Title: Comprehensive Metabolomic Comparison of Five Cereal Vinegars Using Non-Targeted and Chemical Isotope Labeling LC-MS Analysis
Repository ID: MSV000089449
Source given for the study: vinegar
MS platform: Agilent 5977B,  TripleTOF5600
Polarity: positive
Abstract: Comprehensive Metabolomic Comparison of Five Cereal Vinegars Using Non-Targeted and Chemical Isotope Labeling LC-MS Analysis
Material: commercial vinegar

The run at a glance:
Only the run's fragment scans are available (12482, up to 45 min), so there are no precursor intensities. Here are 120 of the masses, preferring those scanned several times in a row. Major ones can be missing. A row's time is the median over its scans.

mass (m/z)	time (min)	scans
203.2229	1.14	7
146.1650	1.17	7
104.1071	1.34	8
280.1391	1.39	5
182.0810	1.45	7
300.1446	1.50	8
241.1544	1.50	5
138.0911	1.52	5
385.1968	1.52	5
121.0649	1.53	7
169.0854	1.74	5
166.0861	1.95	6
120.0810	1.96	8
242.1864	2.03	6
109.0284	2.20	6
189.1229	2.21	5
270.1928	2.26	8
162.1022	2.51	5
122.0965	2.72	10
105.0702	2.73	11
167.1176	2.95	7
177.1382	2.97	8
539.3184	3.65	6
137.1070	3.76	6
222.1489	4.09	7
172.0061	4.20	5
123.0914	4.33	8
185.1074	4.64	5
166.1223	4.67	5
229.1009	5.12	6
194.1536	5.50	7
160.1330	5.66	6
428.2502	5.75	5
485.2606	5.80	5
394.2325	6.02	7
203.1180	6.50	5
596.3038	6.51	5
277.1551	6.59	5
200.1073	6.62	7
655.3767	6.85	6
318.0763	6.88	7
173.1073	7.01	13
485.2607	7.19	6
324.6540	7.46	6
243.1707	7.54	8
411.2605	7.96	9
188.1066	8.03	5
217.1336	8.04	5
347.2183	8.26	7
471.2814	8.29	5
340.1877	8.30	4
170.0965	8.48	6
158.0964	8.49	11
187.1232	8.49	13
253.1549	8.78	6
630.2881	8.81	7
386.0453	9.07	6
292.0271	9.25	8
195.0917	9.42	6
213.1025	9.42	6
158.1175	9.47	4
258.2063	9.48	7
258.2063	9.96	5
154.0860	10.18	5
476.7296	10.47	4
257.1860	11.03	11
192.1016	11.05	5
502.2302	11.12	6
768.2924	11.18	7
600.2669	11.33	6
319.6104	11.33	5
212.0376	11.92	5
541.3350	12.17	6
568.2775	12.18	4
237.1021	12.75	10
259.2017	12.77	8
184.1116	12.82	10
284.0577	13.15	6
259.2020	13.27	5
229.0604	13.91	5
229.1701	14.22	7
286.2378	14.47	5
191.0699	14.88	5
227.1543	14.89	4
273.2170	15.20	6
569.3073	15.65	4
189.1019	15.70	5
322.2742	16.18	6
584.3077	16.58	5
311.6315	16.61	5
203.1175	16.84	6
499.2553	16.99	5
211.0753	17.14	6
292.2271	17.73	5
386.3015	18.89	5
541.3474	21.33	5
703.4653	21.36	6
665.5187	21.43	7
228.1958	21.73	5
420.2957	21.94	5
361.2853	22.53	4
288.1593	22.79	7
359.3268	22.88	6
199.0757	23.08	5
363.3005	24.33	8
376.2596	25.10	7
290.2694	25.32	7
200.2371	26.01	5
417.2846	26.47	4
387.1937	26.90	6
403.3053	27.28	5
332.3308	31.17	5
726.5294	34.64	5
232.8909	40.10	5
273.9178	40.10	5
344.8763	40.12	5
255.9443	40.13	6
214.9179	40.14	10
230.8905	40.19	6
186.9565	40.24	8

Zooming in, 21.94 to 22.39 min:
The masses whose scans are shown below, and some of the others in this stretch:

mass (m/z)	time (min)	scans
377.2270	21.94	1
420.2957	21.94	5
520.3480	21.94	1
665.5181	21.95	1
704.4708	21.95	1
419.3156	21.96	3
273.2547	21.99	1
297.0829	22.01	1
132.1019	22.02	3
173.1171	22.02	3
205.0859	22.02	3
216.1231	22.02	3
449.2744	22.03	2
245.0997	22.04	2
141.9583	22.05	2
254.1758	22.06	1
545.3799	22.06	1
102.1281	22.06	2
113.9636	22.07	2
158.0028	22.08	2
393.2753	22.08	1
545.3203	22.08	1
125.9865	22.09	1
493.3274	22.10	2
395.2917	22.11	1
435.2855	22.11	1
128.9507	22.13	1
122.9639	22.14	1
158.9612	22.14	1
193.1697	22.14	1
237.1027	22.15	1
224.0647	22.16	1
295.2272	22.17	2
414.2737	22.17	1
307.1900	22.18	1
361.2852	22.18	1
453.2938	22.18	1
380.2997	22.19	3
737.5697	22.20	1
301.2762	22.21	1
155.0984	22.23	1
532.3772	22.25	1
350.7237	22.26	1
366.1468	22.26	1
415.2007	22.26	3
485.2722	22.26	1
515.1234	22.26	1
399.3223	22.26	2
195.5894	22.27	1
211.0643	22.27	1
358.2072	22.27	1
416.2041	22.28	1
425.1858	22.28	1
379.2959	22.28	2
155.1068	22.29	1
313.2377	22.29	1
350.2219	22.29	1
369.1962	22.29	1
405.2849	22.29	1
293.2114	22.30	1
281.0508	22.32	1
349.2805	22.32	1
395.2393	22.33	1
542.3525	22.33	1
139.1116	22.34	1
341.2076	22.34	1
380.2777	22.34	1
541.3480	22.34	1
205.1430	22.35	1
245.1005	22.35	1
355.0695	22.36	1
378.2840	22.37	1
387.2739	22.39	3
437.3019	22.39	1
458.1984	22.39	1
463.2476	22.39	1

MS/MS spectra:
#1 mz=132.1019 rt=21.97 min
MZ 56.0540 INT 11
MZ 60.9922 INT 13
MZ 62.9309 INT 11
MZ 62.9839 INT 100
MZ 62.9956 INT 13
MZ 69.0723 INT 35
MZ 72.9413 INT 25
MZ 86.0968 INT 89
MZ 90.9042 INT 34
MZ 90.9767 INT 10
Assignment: Ion formula C6H14NO2+; adduct and structure open. Much of the strong signal is not assigned to this ion.

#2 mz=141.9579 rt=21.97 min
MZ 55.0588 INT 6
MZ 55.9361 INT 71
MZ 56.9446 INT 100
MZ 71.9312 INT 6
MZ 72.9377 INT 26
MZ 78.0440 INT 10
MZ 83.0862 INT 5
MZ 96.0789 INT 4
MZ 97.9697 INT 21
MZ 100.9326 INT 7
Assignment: Reads as inorganic or metal-containing ion.

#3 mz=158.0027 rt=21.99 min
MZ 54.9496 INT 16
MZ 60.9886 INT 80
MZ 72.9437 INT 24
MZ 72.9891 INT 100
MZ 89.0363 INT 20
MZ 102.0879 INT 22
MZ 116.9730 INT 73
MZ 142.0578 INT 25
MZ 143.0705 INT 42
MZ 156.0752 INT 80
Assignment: Reads as inorganic or metal-containing ion. This scan alone may not settle the call.

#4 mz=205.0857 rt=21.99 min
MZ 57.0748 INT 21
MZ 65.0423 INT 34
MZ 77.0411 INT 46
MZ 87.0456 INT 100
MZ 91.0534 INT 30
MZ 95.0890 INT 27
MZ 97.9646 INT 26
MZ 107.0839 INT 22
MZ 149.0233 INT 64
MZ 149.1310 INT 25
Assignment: Ion formula probably C12H13O3+. This scan alone may not settle the call. Much of the strong signal is not assigned to this ion.

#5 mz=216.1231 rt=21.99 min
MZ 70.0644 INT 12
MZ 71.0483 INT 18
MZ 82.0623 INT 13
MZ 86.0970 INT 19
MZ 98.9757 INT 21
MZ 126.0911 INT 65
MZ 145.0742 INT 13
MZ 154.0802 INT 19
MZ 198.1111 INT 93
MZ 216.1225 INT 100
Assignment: Ion formula C10H18NO4+; adduct and structure open.

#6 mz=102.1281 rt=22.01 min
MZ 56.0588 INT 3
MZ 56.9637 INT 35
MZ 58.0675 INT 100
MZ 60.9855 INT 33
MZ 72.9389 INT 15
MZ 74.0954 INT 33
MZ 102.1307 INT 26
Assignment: Ion formula probably C6H16N+. Much of the strong signal is not assigned to this ion.

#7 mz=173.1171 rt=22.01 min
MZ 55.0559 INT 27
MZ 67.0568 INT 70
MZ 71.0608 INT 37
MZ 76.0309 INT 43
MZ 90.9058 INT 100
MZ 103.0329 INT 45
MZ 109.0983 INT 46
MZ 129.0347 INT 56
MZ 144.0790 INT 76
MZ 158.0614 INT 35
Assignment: Ion C9H17O3+, likely [M+H]+ of C9H16O3; structure open. Much of the strong signal is not assigned to this ion.

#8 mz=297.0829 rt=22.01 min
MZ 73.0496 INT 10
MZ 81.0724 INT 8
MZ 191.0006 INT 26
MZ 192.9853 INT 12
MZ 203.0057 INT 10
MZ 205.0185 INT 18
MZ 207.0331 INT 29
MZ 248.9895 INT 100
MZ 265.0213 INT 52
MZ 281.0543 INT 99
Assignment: Reads as siloxane background ion.

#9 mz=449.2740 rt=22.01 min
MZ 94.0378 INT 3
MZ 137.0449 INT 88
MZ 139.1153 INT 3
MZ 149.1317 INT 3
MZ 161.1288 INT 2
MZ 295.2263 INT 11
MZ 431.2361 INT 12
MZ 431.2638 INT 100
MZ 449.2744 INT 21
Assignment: Losses from the precursor: H2O to 431.2638. Formula candidates: C21H38N4NaO5+, score 0.09.

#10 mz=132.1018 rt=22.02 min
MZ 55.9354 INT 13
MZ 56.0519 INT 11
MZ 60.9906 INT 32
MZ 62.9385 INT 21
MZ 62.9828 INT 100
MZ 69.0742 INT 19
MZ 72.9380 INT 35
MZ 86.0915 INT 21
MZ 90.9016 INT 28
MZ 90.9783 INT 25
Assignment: Ion formula C6H14NO2+; adduct and structure open. This scan alone may not settle the call. Much of the strong signal is not assigned to this ion.

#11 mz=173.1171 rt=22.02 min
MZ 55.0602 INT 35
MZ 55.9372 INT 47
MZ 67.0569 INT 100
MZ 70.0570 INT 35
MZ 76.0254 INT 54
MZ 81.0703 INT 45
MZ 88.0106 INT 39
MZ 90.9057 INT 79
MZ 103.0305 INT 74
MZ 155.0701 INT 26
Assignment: Ion formula probably C9H17O3+. This scan alone may not settle the call. Much of the strong signal is not assigned to this ion.

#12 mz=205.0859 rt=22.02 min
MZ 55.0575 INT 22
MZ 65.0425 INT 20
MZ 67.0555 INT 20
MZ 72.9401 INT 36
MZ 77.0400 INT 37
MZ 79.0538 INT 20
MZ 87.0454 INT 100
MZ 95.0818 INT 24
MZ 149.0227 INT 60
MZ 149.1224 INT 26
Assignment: Ion C12H13O3+, likely [M+H]+ of C12H12O3; structure open.

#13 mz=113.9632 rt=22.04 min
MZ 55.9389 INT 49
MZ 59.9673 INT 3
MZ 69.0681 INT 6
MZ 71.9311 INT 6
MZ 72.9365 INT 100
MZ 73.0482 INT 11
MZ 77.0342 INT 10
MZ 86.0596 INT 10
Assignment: Reads as inorganic or metal-containing ion.

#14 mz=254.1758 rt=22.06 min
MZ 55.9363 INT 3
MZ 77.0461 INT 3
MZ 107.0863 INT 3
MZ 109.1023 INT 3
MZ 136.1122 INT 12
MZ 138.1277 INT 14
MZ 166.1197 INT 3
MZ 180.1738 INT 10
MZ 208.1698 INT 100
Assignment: Ion C14H24NO3+, likely [M+H]+ of C14H23NO3; structure open. Class: Carboxylic acids and derivatives.
Assigned peaks:
- 136.1122 = C9H14N+
- 138.1277 = C9H16N+
- 208.1698 = C13H22NO+ (CH2O2 lost)
Ranked candidates for C14H23NO3 [M+H]+:
- CC(C)C1CC(C2CC(C(C)C)C(=O)O2)NC1=O, p=7%
- CC(C)CC(NC1=CC(=O)CC(C)(C)C1)C(=O)O (in silico), p=3%
- something else, p=90%

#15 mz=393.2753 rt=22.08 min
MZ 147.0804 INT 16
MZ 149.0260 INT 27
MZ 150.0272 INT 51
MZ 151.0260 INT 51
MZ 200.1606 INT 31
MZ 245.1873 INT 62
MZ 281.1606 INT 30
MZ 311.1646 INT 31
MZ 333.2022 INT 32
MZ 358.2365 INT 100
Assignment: Formula candidates: C22H37N2O4+, score 0.20.

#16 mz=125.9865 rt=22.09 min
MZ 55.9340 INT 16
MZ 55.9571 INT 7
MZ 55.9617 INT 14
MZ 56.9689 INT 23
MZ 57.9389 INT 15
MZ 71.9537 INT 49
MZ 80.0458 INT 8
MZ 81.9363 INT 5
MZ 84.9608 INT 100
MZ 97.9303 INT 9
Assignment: Reads as inorganic or metal-containing ion.

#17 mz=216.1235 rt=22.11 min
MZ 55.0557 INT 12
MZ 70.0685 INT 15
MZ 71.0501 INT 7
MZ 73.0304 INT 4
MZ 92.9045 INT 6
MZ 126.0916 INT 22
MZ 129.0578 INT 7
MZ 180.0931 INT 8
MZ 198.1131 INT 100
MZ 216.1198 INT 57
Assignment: Losses from the precursor: H2O to 198.1131. Formula candidates: C10H18NO4+, score 0.90. If right, neutral C10H17NO4, [M+H]+. Under C10H18NO4+: assigned ions: 198.1131 C10H16NO3+, 126.0916 C7H12NO+, 71.0501 C4H7O+.

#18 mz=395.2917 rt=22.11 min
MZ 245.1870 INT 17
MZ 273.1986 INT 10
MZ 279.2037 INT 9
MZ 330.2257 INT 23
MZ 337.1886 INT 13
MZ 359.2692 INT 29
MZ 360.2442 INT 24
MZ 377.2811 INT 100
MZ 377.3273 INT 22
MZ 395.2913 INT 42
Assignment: Losses from the precursor: H2O to 377.2811. Formula candidates: C22H39N2O4+, score 0.36.

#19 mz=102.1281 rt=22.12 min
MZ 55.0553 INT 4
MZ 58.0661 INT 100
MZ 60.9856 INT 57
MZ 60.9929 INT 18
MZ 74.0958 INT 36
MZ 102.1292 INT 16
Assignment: Ion C6H16N+, likely [M+H]+ of C6H15N; structure open. Class: Organonitrogen compounds.
Assigned peaks:
- 58.0661 = C3H8N+ (C3H8 lost)
- 74.0958 = C4H12N+ (C2H4 lost)
- 102.1292 = C6H16N+ (precursor)
Ranked candidates for C6H15N [M+H]+:
- Triethylamine, CCN(CC)CC, p=28%
- hexylamine, CCCCCCN, p=23%
- methanidyl(pentan-2-yl)azanium, [CH2-][NH2+]C(C)CCC, p=12%
- something else, p=37%

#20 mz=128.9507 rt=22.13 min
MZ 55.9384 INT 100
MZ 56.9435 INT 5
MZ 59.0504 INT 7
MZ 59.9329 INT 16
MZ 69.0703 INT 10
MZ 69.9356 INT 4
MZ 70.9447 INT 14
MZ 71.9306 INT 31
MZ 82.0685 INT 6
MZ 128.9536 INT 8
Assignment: Reads as inorganic or metal-containing ion.

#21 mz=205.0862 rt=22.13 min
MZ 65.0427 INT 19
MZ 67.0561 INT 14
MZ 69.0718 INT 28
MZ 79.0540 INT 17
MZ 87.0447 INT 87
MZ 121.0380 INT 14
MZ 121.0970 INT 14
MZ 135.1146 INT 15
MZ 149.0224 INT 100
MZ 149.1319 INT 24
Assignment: Ion formula probably C12H13O3+. This scan alone may not settle the call.

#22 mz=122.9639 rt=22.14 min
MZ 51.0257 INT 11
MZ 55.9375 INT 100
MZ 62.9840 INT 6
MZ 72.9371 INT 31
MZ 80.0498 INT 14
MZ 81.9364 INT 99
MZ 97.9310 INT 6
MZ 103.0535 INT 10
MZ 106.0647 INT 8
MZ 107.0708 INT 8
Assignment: Reads as inorganic or metal-containing ion.

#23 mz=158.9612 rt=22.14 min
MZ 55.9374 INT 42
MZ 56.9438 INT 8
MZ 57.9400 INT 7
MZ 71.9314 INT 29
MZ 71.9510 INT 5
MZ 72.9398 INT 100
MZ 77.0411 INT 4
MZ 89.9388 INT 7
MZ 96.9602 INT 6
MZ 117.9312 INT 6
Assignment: Reads as inorganic or metal-containing ion.

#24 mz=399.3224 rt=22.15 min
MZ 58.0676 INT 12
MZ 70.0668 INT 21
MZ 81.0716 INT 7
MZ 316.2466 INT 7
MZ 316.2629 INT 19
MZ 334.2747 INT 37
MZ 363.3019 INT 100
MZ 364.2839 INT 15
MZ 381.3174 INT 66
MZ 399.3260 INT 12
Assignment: Losses from the precursor: 2 H2O to 363.3019.

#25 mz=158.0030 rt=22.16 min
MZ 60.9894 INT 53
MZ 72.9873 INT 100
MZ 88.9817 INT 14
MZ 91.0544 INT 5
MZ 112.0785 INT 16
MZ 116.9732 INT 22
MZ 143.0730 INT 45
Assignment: Reads as inorganic or metal-containing ion.

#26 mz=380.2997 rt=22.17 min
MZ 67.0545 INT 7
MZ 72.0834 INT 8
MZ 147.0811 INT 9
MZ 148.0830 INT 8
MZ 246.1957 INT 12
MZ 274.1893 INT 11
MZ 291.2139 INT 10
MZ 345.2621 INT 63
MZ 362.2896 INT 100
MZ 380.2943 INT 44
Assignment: Ion formula probably C22H39N2O3+. What was isolated is the M+1 isotope of that ion.

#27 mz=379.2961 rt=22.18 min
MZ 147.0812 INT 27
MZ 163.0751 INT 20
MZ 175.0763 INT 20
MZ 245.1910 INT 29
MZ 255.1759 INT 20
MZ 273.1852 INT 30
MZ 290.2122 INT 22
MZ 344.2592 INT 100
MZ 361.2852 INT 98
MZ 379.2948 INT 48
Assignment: Ion C22H39N2O3+, likely [M+H]+ of C22H38N2O3; structure open.
Assigned peaks:
- 147.0812 = C10H11O+
- 163.0751 = C10H11O2+
- 175.0763 = C11H11O2+
- 245.1910 = C17H25O+
- 290.2122 = C18H28NO2+ (C4H11NO lost)
- 344.2592 = C22H34NO2+ (H2O + NH3 lost)
- 361.2852 = C22H37N2O2+ (H2O lost)
- 379.2948 = C22H39N2O3+ (precursor)

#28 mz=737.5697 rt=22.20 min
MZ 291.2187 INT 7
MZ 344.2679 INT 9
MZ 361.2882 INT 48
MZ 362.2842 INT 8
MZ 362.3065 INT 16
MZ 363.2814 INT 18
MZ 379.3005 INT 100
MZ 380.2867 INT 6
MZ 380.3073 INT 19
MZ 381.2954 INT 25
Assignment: Ion formula probably C47H77O6+.
Assigned peaks:
- 291.2187 = C15H31O5+
- 361.2882 = C27H37+
- 379.3005 = C27H39O+
- 380.3073 = C27H40O+•

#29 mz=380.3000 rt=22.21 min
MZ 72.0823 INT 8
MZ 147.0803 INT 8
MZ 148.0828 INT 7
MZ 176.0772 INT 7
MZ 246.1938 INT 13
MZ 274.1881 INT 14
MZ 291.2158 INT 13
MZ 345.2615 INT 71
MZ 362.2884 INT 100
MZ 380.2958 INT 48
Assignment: Ion formula probably C22H39N2O3+. What was isolated is the M+1 isotope of that ion.

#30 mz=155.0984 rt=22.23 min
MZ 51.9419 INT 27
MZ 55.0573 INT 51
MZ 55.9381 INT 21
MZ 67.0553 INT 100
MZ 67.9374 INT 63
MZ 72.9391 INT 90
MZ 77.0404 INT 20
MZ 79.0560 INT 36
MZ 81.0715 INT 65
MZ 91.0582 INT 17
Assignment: Unassigned.

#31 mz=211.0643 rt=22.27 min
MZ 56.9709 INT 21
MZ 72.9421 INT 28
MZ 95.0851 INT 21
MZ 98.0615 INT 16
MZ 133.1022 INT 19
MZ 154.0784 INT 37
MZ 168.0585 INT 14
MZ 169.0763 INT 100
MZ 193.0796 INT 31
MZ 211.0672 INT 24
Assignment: Losses from the precursor: HNCO to 168.0585. By mass alone: 98.0615 C5H8NO+.

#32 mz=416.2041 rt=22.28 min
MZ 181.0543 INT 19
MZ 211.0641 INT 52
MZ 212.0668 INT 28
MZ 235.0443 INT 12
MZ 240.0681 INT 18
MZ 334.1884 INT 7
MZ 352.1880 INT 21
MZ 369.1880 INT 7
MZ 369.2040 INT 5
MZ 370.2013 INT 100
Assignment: Losses from the precursor: CH2O2 to 370.2013, CH2O2 + H2O to 352.1880.

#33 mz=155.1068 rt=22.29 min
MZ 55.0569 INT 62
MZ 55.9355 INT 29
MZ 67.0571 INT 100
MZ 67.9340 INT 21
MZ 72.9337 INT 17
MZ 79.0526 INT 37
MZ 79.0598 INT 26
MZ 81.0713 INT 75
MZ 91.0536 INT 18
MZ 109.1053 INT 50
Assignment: Ion formula probably C9H15O2+. Possibly formed in the source. Much of the strong signal is not assigned to this ion.

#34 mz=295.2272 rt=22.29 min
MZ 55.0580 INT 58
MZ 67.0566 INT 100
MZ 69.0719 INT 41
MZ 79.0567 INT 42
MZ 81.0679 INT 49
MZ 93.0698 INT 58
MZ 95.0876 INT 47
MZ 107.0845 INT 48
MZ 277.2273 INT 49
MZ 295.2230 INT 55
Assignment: By mass alone: 93.0698 C7H9+.

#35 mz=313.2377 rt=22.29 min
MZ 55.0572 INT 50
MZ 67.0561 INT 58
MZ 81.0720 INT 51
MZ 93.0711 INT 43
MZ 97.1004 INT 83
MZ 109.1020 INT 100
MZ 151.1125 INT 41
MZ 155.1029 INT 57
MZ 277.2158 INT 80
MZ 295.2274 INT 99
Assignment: Ion formula C18H33O4+; adduct and structure open.
Assigned peaks:
- 93.0711 = C7H9+
- 97.1004 = C7H13+
- 109.1020 = C8H13+
- 151.1125 = C10H15O+
- 277.2158 = C18H29O2+ (2 H2O lost)
- 295.2274 = C18H31O3+ (H2O lost)

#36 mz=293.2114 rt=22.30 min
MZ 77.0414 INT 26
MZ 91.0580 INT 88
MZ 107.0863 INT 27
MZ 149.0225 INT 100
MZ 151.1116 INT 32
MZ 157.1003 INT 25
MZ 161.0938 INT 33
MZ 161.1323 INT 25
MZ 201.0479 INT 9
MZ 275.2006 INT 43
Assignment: Ion formula probably C18H29O3+.

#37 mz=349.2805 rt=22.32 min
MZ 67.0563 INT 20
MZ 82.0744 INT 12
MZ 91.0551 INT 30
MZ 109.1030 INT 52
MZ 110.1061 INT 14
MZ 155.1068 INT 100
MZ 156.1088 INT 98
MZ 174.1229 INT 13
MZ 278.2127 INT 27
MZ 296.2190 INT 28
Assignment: By mass alone: 174.1229 C7H16N3O2+, 91.0551 C7H7+. Possible markers: 91.0551 (benzyl or tropylium).

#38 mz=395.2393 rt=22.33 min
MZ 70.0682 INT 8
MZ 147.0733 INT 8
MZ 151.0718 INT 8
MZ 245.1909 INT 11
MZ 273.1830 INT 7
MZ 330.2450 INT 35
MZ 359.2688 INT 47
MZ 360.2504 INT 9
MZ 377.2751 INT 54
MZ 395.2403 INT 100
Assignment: Not annotated.

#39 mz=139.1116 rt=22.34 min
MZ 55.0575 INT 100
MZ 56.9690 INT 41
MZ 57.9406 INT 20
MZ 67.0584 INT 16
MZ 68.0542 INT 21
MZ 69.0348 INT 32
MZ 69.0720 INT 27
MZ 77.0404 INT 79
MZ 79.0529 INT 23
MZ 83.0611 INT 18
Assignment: Ion C9H15O+, likely [M+H]+ of C9H14O; structure open. Much of the strong signal is not assigned to this ion.

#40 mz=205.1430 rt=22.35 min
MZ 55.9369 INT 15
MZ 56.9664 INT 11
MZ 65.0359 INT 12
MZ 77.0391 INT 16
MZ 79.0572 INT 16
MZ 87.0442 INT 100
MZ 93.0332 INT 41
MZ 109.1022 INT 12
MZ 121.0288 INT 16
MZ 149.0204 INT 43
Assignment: Ion formula probably C10H21O4+.
Assigned peaks:
- 77.0391 = C6H5+
- 87.0442 = C4H7O2+
- 93.0332 = C6H5O+
- 109.1022 = C8H13+

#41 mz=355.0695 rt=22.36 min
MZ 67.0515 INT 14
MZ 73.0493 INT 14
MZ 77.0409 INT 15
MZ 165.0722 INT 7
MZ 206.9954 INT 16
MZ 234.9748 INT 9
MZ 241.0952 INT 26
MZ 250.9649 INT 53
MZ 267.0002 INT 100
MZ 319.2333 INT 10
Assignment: Reads as siloxane background ion.

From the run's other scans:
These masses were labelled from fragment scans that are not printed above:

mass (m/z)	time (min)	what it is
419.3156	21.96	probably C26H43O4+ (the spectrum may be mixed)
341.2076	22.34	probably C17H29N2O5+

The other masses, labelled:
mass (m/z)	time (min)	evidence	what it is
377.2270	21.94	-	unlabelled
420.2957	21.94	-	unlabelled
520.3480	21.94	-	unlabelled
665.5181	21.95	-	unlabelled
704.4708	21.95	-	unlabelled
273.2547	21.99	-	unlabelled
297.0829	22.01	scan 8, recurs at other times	probably a siloxane background ion (perhaps background, or a peak's tail)
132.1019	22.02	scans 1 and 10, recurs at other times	probably C6H14NO2+ (the spectrum may be mixed) (perhaps background, or a peak's tail)
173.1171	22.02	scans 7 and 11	probably C9H16O3 [M+H]+ (the spectrum may be mixed)
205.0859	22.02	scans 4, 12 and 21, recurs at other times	probably C12H12O3 [M+H]+ (perhaps background, or a peak's tail)
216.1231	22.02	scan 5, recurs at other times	probably C10H18NO4+ (perhaps background, or a peak's tail)
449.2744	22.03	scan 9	unlabelled
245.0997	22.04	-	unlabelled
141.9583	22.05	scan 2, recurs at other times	probably an inorganic or metal-containing ion (perhaps background, or a peak's tail)
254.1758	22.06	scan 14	probably C14H23NO3 [M+H]+
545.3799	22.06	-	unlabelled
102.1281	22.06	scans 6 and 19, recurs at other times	probably C6H15N [M+H]+ (perhaps background, or a peak's tail)
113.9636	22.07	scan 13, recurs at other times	probably an inorganic or metal-containing ion (perhaps background, or a peak's tail)
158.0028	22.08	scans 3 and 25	probably an inorganic or metal-containing ion
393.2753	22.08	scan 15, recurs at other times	unlabelled (perhaps background, or a peak's tail)
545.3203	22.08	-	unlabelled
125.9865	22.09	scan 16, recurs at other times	probably an inorganic or metal-containing ion (perhaps background, or a peak's tail)
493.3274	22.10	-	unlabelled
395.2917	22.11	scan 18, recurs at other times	unlabelled (perhaps background, or a peak's tail)
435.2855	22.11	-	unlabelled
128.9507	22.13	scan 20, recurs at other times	probably an inorganic or metal-containing ion (perhaps background, or a peak's tail)
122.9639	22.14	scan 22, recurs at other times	probably an inorganic or metal-containing ion (perhaps background, or a peak's tail)
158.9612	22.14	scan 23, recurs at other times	probably an inorganic or metal-containing ion (perhaps background, or a peak's tail)
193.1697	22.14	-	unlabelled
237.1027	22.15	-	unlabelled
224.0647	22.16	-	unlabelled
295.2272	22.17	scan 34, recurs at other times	unlabelled (perhaps background, or a peak's tail)
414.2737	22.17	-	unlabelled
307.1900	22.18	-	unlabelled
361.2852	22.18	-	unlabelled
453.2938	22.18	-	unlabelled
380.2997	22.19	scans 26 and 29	perhaps an isotope peak of C22H39N2O3+
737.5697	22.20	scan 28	tentatively C47H77O6+
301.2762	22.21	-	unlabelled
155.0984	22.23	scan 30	unlabelled
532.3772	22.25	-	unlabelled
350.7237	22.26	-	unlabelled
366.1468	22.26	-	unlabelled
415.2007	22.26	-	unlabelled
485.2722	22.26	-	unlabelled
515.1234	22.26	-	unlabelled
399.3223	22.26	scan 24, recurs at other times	unlabelled (perhaps background, or a peak's tail)
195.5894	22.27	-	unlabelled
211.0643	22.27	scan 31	unlabelled
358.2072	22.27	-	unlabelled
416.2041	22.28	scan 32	unlabelled
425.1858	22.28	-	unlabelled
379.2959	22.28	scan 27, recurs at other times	probably C22H38N2O3 [M+H]+ (perhaps background, or a peak's tail)
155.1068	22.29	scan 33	tentatively C9H15O2+ (the spectrum may be mixed)
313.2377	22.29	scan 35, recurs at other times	C18H33O4+ (perhaps background, or a peak's tail)
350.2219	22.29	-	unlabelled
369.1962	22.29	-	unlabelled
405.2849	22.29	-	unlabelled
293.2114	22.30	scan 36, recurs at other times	tentatively C18H29O3+ (perhaps background, or a peak's tail)
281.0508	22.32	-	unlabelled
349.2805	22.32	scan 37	unlabelled
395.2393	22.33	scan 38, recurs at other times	unlabelled (perhaps background, or a peak's tail)
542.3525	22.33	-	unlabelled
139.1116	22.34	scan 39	probably C9H14O [M+H]+ (the spectrum may be mixed)
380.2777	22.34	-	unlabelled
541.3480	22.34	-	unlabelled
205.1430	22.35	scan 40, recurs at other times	tentatively C10H21O4+ (perhaps background, or a peak's tail)
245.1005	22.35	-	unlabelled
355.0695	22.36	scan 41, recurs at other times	probably a siloxane background ion (perhaps background, or a peak's tail)
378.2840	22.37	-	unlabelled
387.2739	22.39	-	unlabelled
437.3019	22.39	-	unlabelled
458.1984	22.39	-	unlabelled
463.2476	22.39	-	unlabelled